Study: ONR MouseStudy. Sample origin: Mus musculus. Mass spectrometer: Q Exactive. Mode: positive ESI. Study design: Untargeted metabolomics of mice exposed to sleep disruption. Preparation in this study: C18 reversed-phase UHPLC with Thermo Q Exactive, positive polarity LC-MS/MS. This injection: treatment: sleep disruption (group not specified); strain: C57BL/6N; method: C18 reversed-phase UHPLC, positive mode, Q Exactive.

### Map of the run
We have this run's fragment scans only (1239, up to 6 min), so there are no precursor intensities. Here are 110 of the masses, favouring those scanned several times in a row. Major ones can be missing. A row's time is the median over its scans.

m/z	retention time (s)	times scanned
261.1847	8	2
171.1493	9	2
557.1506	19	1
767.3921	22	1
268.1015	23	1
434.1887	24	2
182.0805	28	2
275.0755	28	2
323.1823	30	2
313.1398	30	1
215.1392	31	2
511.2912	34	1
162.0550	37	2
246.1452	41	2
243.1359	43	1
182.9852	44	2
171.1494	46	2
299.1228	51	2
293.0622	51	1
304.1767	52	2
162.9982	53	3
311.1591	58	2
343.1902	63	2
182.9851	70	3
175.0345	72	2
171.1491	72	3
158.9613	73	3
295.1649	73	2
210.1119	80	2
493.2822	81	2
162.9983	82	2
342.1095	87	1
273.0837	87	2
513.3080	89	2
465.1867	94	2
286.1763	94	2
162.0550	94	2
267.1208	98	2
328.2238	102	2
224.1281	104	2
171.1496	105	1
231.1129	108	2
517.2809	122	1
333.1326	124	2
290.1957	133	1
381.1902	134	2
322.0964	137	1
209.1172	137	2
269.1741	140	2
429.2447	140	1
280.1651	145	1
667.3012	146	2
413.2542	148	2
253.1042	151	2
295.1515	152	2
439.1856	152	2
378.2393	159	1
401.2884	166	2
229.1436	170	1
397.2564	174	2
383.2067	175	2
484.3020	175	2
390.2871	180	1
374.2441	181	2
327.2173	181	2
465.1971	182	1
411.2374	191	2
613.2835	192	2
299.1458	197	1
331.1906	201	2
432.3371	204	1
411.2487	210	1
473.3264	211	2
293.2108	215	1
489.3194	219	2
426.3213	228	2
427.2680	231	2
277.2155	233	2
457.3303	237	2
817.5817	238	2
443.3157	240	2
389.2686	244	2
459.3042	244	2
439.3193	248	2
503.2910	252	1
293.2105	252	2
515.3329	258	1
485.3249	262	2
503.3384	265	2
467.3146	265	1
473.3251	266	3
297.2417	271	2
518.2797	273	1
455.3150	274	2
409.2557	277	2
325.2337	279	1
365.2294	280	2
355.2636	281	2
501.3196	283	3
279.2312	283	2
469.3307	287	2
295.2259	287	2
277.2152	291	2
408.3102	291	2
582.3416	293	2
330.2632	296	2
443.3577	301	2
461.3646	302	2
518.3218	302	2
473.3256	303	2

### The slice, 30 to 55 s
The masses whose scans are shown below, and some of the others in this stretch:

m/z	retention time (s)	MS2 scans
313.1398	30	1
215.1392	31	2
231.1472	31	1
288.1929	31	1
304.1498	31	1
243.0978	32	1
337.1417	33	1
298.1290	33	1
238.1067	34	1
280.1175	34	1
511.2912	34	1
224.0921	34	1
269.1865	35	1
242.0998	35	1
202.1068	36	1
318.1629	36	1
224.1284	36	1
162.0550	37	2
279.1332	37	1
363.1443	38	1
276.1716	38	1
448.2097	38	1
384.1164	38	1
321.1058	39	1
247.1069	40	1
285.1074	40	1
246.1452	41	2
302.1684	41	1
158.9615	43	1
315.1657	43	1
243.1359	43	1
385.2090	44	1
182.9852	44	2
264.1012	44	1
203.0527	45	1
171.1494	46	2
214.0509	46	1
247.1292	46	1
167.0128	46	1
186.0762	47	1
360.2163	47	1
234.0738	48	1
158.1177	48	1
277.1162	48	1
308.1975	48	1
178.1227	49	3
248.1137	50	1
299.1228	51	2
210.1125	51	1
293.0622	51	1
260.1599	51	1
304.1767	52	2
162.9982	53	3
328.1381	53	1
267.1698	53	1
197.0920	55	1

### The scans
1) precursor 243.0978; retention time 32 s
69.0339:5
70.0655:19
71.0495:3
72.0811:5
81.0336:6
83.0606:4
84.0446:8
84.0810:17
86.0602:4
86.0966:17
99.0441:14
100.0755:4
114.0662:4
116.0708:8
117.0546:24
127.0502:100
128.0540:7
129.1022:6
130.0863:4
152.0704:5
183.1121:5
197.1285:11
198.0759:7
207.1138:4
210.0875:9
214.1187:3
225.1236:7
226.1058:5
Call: [M+H]+ of C10H14N2O5, probably Thymidine, Cc1cn(C2CC(O)C(CO)O2)c(=O)[nH]c1=O. Estimated probability 0.76.
Fragment ions:
69.0339 = C4H5O+
70.0655 = C4H8N+
72.0811 = C4H10N+
81.0336 = C5H5O+
83.0606 = C4H7N2+
84.0446 = C4H6NO+
84.0810 = C5H10N+
86.0966 = C5H12N+
99.0441 = C5H7O2+
116.0708 = C5H10NO2+
117.0546 = C5H9O3+ (piece *C1CC(O)C(CO)O1)
127.0502 = C5H7N2O2+ (piece *n1cc(C)c(=O)[nH]c1=O)
129.1022 = C6H13N2O+
130.0863 = C6H12NO2+
152.0704 = C8H10NO2+ loss of C2H5NO3
198.0759 = C9H12NO4+ loss of CH3NO
Structure candidates for C10H14N2O5 [M+H]+, most likely first:
76% Thymidine, Cc1cn(C2CC(O)C(CO)O2)c(=O)[nH]c1=O
4% CC=C1C(=O)NC(=O)N1C1CC(O)C(CO)O1
20% something else

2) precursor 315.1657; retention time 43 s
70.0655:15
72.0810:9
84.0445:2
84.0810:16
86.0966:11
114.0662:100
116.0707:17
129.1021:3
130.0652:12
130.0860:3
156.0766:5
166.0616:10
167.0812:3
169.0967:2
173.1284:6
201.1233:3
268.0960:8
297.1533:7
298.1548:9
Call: Formula candidates: C13H23N4O5+ 0.83. The first would be C13H22N4O5 as [M+H]+. If C13H23N4O5+: peaks explained: 173.1284 C8H17N2O2+, 166.0616 C7H8N3O2+, 156.0766 C6H10N3O2+, 130.0652 C9H8N+, 114.0662 C4H8N3O+, 86.0966 C5H12N+, 84.0810 C5H10N+, 72.0810 C4H10N+, 70.0655 C4H8N+. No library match.

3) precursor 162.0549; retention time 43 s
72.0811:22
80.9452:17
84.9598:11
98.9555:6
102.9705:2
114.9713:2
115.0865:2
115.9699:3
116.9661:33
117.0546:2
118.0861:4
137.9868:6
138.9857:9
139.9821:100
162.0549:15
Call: Ion formula C9H8NO2+; adduct and structure open. This scan alone may not settle the call. Some main peaks are unassigned, so the spectrum may be mixed.

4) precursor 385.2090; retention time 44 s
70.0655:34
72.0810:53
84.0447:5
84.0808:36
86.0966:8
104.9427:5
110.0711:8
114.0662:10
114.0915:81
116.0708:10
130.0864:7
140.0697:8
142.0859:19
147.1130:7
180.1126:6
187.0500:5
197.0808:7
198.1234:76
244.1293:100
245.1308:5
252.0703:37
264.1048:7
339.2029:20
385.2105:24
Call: Mass differences fit CH2O2 to 339.2029. Low-mass fragments fit 116.0708 C5H10NO2+, 86.0966 C5H12N+, 84.0808 C5H10N+, 72.0810 C4H10N+, 70.0655 C4H8N+. Commonly read as 84.0808 (lysine or pipecolate immonium), 70.0655 (proline immonium), though other structures fit. Formula candidates: C17H29N4O6+ 0.08. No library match.

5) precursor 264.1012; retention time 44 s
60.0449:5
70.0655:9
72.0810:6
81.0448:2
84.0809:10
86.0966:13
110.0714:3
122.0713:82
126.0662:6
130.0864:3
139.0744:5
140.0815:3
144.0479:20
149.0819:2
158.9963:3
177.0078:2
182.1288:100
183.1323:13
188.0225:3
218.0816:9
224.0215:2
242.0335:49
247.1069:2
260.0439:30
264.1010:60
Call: Low-mass fragments fit 86.0966 C5H12N+, 84.0809 C5H10N+, 72.0810 C4H10N+, 70.0655 C4H8N+, 60.0449 C2H6NO+. No formula scored well. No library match.

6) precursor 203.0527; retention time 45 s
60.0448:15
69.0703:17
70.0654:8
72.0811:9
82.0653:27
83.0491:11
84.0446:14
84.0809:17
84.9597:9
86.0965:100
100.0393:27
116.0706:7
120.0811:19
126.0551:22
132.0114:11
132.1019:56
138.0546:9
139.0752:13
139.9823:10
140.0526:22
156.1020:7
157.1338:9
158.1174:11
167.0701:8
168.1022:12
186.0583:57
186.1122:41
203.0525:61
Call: Low-mass fragments fit 100.0393 C4H6NO2+, 84.0446 C4H6NO+, 82.0653 C5H8N+, 60.0448 C2H6NO+. No formula scored well. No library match.

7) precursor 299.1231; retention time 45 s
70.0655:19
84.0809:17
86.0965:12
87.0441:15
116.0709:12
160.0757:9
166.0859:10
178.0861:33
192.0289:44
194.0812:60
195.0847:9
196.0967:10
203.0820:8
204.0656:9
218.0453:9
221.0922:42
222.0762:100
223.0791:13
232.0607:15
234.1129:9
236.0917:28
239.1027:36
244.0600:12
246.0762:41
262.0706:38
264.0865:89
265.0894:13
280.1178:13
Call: Ion formula probably C13H19N2O6+. Estimated probability 0.74.
Fragment ions:
70.0655 = C4H8N+
84.0809 = C5H10N+
86.0965 = C5H12N+
87.0441 = C4H7O2+
116.0709 = C5H10NO2+
160.0757 = C10H10NO+
166.0859 = C9H12NO2+
178.0861 = C10H12NO2+
194.0812 = C10H12NO3+
196.0967 = C10H14NO3+
203.0820 = C11H11N2O2+
204.0656 = C11H10NO3+
218.0453 = C11H8NO4+
221.0922 = C11H13N2O3+ loss of C2H6O3
222.0762 = C11H12NO4+ loss of C2H7NO2
232.0607 = C12H10NO4+
236.0917 = C12H14NO4+ loss of CH5NO2
239.1027 = C11H15N2O4+ loss of C2H4O2
246.0762 = C13H12NO4+ loss of 2 H2O + NH3
264.0865 = C13H14NO5+ loss of H2O + NH3
Structure candidates for C13H15NO6 [M+NH4]+, most likely first:
16% O=C(O)CCc1cc(O)c2n(c1=O)C(C(=O)O)CCC2
84% something else

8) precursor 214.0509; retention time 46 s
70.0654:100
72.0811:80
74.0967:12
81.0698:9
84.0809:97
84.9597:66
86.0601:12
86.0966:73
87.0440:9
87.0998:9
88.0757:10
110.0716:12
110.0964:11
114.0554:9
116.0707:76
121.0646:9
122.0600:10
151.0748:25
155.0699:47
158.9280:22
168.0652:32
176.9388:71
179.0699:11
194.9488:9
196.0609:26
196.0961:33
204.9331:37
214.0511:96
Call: Tentatively 3-(2-acetamidoethylsulfanyl)propanoic acid, CC(=O)NCCSCCC(=O)O (C7H13NO3S, [M+Na]+). This ion alone may not settle the call. Estimated probability 0.60.
Fragment ions:
70.0654 = C4H8N+
72.0811 = C4H10N+
74.0967 = C4H12N+
81.0698 = C6H9+
84.0809 = C5H10N+
86.0601 = C4H8NO+
86.0966 = C5H12N+
87.0440 = C4H7O2+
88.0757 = C4H10NO+
110.0964 = C7H12N+
114.0554 = C5H8NO2+ loss of C2H5NaOS
116.0707 = C5H10NO2+ loss of C2H3NaOS
122.0600 = C7H8NO+
214.0511 = C7H13NNaO3S+ precursor

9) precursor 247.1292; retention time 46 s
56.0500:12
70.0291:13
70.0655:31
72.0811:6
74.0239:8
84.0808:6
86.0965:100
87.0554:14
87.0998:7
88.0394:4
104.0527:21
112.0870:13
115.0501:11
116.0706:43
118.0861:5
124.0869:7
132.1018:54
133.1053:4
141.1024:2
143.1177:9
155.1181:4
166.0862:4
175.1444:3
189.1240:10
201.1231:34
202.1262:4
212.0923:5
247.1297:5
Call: C10H19N2O5+; most likely C10H18N2O5 as [M+H]+. No structure assigned. Estimated probability 0.95.
Fragment ions:
56.0500 = C3H6N+
70.0291 = C3H4NO+
70.0655 = C4H8N+
72.0811 = C4H10N+
74.0239 = C2H4NO2+
84.0808 = C5H10N+
86.0965 = C5H12N+
87.0554 = C3H7N2O+
88.0394 = C3H6NO2+
115.0501 = C4H7N2O2+
116.0706 = C5H10NO2+
118.0861 = C5H12NO2+
132.1018 = C6H14NO2+
143.1177 = C7H15N2O+
155.1181 = C8H15N2O+ loss of C2H4O4
166.0862 = C9H12NO2+
189.1240 = C8H17N2O3+ loss of C2H2O2
201.1231 = C9H17N2O3+ loss of CH2O2
212.0923 = C10H14NO4+ loss of H2O + NH3
247.1297 = C10H19N2O5+ precursor

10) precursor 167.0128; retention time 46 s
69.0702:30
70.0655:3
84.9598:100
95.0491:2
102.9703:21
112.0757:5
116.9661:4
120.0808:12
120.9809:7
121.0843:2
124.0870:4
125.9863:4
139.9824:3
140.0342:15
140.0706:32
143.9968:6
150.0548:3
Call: Probably not a sample metabolite as such: calcium adduct ion, CaC5H7N2O2+. Estimated probability 0.86.

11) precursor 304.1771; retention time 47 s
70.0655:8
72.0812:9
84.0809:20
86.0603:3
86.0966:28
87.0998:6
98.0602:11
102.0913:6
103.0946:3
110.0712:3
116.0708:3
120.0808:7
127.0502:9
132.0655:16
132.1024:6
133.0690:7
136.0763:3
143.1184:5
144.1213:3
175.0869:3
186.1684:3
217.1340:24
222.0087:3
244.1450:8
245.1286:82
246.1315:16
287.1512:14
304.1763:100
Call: Likely N=C(N)NCCCC1NC(=O)C(Cc2ccccc2)NC1=O or a close isomer (C15H21N5O2, [M+H]+). Estimated probability 0.72. Likely class: Carboxylic acids and derivatives.
Fragment ions:
70.0655 = C4H8N+
72.0812 = C4H10N+
84.0809 = C5H10N+
86.0966 = C5H12N+
98.0602 = C5H8NO+
102.0913 = C5H12NO+
120.0808 = C8H10N+
127.0502 = C5H7N2O2+
132.1024 = C6H14NO2+
143.1184 = C7H15N2O+
217.1340 = C13H17N2O+ loss of C2H5N3O
244.1450 = C14H18N3O+ loss of CH4N2O
245.1286 = C14H17N2O2+ loss of CH5N3
287.1512 = C15H19N4O2+ loss of NH3
304.1763 = C15H22N5O2+ precursor

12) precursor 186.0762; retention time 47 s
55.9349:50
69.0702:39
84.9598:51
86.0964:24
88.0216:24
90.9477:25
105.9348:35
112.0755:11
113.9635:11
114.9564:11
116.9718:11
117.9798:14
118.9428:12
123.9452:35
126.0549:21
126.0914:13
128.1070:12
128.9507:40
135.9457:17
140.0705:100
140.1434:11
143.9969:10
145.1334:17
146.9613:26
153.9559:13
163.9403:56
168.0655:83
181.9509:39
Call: C8H12NO4+; most likely C8H11NO4 as [M+H]+. No structure assigned. Some main peaks are unassigned, so the spectrum may be mixed.

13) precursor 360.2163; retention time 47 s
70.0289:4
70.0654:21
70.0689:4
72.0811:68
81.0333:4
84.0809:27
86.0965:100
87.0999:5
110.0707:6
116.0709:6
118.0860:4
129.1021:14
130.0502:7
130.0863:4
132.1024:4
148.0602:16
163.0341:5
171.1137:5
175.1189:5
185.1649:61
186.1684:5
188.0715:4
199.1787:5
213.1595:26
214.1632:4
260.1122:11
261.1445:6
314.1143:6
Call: Low-mass fragments fit 130.0502 C5H8NO3+, 116.0709 C5H10NO2+, 110.0707 C5H8N3+, 86.0965 C5H12N+, 84.0809 C5H10N+, 72.0811 C4H10N+, 70.0654 C4H8N+. Commonly read as 86.0965 (leucine or isoleucine immonium), 84.0809 (lysine or pipecolate immonium), 70.0654 (proline immonium), though other structures fit. No formula scored well. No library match.

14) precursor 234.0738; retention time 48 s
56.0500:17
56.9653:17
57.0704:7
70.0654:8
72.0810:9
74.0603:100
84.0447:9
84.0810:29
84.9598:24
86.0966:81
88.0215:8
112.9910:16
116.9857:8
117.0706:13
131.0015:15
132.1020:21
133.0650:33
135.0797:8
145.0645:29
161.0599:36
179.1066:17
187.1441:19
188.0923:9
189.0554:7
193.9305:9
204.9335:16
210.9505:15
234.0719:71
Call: Low-mass fragments fit 84.0810 C5H10N+, 84.0447 C4H6NO+, 74.0603 C3H8NO+, 72.0810 C4H10N+, 70.0654 C4H8N+, 57.0704 C4H9+, 56.0500 C3H6N+. Commonly read as 84.0810 (lysine or pipecolate immonium), though other structures fit. No formula scored well. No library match.

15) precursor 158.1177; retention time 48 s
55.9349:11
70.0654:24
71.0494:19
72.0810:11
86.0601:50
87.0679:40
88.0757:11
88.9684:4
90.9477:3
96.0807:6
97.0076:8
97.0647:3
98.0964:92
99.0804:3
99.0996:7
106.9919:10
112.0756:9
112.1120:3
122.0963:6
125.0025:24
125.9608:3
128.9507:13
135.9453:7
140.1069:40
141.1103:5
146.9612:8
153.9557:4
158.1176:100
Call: C8H16NO2+; most likely C8H15NO2 as [M+H]+. No structure assigned. Estimated probability 0.76.
Fragment ions:
70.0654 = C4H8N+ loss of C4H8O2
71.0494 = C4H7O+ loss of C4H9NO
72.0810 = C4H10N+ loss of C4H6O2
86.0601 = C4H8NO+ loss of C4H8O
88.0757 = C4H10NO+ loss of C4H6O
96.0807 = C6H10N+ loss of C2H6O2
98.0964 = C6H12N+ loss of C2H4O2
112.0756 = C6H10NO+ loss of C2H6O
122.0963 = C8H12N+ loss of 2 H2O
140.1069 = C8H14NO+ loss of H2O
158.1176 = C8H16NO2+ precursor

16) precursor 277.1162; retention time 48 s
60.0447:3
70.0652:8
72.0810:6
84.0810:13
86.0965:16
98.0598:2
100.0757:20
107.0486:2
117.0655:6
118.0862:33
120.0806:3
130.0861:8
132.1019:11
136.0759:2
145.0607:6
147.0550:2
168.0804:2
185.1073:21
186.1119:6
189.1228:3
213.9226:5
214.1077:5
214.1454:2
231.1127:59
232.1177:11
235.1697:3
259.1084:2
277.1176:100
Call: Ion formula probably C14H17N2O4+. Estimated probability 0.50.
Fragment ions:
60.0447 = C2H6NO+
70.0652 = C4H8N+
72.0810 = C4H10N+
84.0810 = C5H10N+
86.0965 = C5H12N+
100.0757 = C5H10NO+
117.0655 = C4H9N2O2+
118.0862 = C5H12NO2+
120.0806 = C8H10N+
130.0861 = C6H12NO2+
145.0607 = C5H9N2O3+
185.1073 = C12H13N2+ loss of C2H4O4
231.1127 = C13H15N2O2+ loss of CH2O2
277.1176 = C14H17N2O4+ precursor

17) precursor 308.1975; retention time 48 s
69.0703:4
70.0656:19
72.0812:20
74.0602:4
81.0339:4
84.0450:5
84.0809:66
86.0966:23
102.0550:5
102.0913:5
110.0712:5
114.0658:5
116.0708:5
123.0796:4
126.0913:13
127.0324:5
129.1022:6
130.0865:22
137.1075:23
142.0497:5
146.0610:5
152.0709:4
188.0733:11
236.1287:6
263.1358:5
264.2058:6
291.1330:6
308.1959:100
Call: Ion formula probably C16H26N3O3+. This scan alone may not settle the call. Estimated probability 0.60.
Fragment ions:
69.0703 = C5H9+
70.0656 = C4H8N+
72.0812 = C4H10N+
74.0602 = C3H8NO+
81.0339 = C5H5O+
84.0450 = C4H6NO+
84.0809 = C5H10N+
86.0966 = C5H12N+
102.0550 = C4H8NO2+
102.0913 = C5H12NO+
110.0712 = C5H8N3+
114.0658 = C4H8N3O+
116.0708 = C5H10NO2+
123.0796 = C8H11O+
126.0913 = C7H12NO+
129.1022 = C6H13N2O+
130.0865 = C6H12NO2+
137.1075 = C8H13N2+
142.0497 = C6H8NO3+
146.0610 = C9H8NO+
152.0709 = C8H10NO2+
236.1287 = C13H18NO3+ loss of C3H8N2
264.2058 = C15H26N3O+ loss of CO2
308.1959 = C16H26N3O3+ precursor

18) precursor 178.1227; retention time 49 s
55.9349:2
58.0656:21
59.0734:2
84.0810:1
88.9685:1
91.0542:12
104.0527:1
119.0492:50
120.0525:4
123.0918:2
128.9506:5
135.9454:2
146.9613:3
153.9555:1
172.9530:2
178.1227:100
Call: [M]+ of C11H16NO, probably trimethyl(phenacyl)azanium, C[N+](C)(C)CC(=O)c1ccccc1. This scan alone may not settle the call. Estimated probability 0.72.
Fragment ions:
58.0656 = C3H8N+ dimethyliminium
91.0542 = C7H7+ loss of C4H9NO
119.0492 = C8H7O+ (piece *CC(=O)c1ccccc1)
178.1227 = C11H16NO+ precursor
Structure candidates for C11H16NO [M]+, most likely first:
72% trimethyl(phenacyl)azanium, C[N+](C)(C)CC(=O)c1ccccc1
28% something else

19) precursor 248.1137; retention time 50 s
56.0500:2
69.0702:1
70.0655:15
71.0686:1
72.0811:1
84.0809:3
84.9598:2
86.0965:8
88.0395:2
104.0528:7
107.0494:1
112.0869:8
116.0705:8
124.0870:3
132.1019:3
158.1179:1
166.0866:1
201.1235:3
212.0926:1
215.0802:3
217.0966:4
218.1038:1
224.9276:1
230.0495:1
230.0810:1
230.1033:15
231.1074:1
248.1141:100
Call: Ion formula probably C10H18NO6+. This scan alone may not settle the call. Estimated probability 0.75.
Fragment ions:
56.0500 = C3H6N+
69.0702 = C5H9+
70.0655 = C4H8N+
72.0811 = C4H10N+
84.0809 = C5H10N+
86.0965 = C5H12N+
88.0395 = C3H6NO2+
107.0494 = C7H7O+
116.0705 = C5H10NO2+
132.1019 = C6H14NO2+
158.1179 = C8H16NO2+ loss of C2H2O4
166.0866 = C9H12NO2+
212.0926 = C10H14NO4+ loss of 2 H2O
215.0802 = C9H13NO5+•
218.1038 = C9H16NO5+ loss of CH2O
230.1033 = C10H16NO5+ loss of H2O
248.1141 = C10H18NO6+ precursor
Structure candidates for C10H17NO6 [M+H]+, most likely first:
8% O=C(O)C1CCCN1C1OCC(O)C(O)C1O
5% O=C(O)C1CCCN1C1OC(CO)C(O)C1O (in silico)
4% O=C(OC1C(CO)OC(O)C1O)C1CCCN1
83% something else

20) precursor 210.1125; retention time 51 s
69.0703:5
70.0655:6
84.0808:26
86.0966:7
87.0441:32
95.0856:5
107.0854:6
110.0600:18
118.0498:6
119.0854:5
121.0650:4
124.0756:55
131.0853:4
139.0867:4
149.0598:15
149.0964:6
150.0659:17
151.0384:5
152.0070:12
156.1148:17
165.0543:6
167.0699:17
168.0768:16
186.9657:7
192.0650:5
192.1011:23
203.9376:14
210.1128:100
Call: C11H16NO3+; most likely C11H15NO3 as [M+H]+. No structure assigned. Estimated probability 0.81.
Fragment ions:
69.0703 = C5H9+
70.0655 = C4H8N+
84.0808 = C5H10N+
86.0966 = C5H12N+
87.0441 = C4H7O2+
95.0856 = C7H11+
107.0854 = C8H11+
110.0600 = C6H8NO+
118.0498 = C4H8NO3+ loss of C7H8
119.0854 = C9H11+ loss of C2H5NO3
121.0650 = C8H9O+ loss of C3H7NO2
124.0756 = C7H10NO+ loss of C4H6O2
131.0853 = C10H11+ loss of CH5NO3
149.0598 = C9H9O2+ loss of C2H7NO
149.0964 = C10H13O+ loss of CH3NO2
151.0384 = C8H7O3+ loss of C3H9N
165.0543 = C9H9O3+ loss of C2H7N
167.0699 = C9H11O3+ loss of C2H5N
192.1011 = C11H14NO2+ loss of H2O
210.1128 = C11H16NO3+ precursor

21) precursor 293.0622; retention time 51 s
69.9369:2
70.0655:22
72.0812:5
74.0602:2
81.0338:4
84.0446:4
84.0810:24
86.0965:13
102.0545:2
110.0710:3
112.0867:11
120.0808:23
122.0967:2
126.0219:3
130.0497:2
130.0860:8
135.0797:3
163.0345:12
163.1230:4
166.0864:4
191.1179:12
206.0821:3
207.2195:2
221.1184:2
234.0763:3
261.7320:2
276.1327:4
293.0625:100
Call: Low-mass fragments fit 130.0497 C5H8NO3+, 102.0545 C4H8NO2+, 86.0965 C5H12N+, 84.0810 C5H10N+, 84.0446 C4H6NO+, 81.0338 C5H5O+, 74.0602 C3H8NO+, 72.0812 C4H10N+, 70.0655 C4H8N+. Commonly read as 86.0965 (leucine or isoleucine immonium), 84.0810 (lysine or pipecolate immonium), 84.0446 (glutamate or glutamine fragment), though other structures fit. No formula scored well. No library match.

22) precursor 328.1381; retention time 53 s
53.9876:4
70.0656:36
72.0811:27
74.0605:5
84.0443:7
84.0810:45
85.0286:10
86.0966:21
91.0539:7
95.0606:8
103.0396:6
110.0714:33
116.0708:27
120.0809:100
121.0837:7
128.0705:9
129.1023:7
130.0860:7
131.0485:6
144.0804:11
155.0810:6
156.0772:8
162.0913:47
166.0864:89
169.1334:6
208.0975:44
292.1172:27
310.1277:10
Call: C15H22NO7+; most likely C15H21NO7 as [M+H]+. No structure assigned. Estimated probability 0.76.
Fragment ions:
70.0656 = C4H8N+
72.0811 = C4H10N+
74.0605 = C3H8NO+
84.0443 = C4H6NO+
84.0810 = C5H10N+
85.0286 = C4H5O2+
86.0966 = C5H12N+
91.0539 = C7H7+
103.0396 = C4H7O3+
116.0708 = C5H10NO2+
120.0809 = C8H10N+
128.0705 = C6H10NO2+
130.0860 = C6H12NO2+
131.0485 = C9H7O+
144.0804 = C10H10N+
162.0913 = C10H12NO+
166.0864 = C9H12NO2+
208.0975 = C11H14NO3+
292.1172 = C15H18NO5+ loss of 2 H2O
310.1277 = C15H20NO6+ loss of H2O

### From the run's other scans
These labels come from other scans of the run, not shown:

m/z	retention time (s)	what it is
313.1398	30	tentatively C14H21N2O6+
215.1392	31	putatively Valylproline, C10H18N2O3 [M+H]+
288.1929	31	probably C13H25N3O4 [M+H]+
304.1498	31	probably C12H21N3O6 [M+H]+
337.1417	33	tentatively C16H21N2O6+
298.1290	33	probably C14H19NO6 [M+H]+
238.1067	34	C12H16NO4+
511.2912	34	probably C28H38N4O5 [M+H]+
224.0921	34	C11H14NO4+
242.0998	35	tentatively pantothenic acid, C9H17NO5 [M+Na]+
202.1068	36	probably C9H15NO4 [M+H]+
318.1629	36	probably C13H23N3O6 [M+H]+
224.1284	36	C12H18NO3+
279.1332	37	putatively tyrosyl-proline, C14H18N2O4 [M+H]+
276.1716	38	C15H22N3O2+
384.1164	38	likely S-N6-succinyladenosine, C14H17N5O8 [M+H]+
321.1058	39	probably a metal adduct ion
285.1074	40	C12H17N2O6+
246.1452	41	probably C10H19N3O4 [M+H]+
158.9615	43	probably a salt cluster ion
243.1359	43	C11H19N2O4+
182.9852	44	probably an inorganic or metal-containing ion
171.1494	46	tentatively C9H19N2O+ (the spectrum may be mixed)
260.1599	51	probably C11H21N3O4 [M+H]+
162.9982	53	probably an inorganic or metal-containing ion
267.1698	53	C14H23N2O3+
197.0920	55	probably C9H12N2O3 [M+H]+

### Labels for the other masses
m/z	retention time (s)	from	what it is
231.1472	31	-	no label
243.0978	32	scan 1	likely Thymidine, C10H14N2O5 [M+H]+
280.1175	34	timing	probably [M+H-H2O]+ of the molecule that gives 298.1290 (C14H19NO6)
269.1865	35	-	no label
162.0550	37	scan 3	probably C9H8NO2+ (the spectrum may be mixed)
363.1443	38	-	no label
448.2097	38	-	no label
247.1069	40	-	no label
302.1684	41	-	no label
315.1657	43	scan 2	no label
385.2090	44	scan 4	no label
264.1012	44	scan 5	no label
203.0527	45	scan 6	no label
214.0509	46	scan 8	tentatively 3-(2-acetamidoethylsulfanyl)propanoic acid, C7H13NO3S [M+Na]+
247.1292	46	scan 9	probably C10H18N2O5 [M+H]+
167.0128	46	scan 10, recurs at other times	probably a calcium adduct ion (perhaps background, or a peak's tail)
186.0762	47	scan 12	probably C8H11NO4 [M+H]+ (the spectrum may be mixed)
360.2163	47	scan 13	no label
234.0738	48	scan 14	no label
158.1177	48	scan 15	probably C8H15NO2 [M+H]+
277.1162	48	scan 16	tentatively C14H17N2O4+
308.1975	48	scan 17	tentatively C16H26N3O3+
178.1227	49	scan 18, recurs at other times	likely trimethyl(phenacyl)azanium, C11H16NO [M]+ (perhaps background, or a peak's tail)
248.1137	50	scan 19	tentatively C10H18NO6+
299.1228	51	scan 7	tentatively C13H19N2O6+
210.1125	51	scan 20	probably C11H15NO3 [M+H]+
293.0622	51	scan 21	no label
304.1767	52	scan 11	likely N=C(N)NCCCC1NC(=O)C(Cc2ccccc2)NC1=O or an isomer, C15H21N5O2 [M+H]+
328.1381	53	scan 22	probably C15H21NO7 [M+H]+

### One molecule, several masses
- At 33 s, 2 masses probably come from one molecule, C14H19NO6: 298.1290 [M+H]+ and 280.1175 [M+H-H2O]+.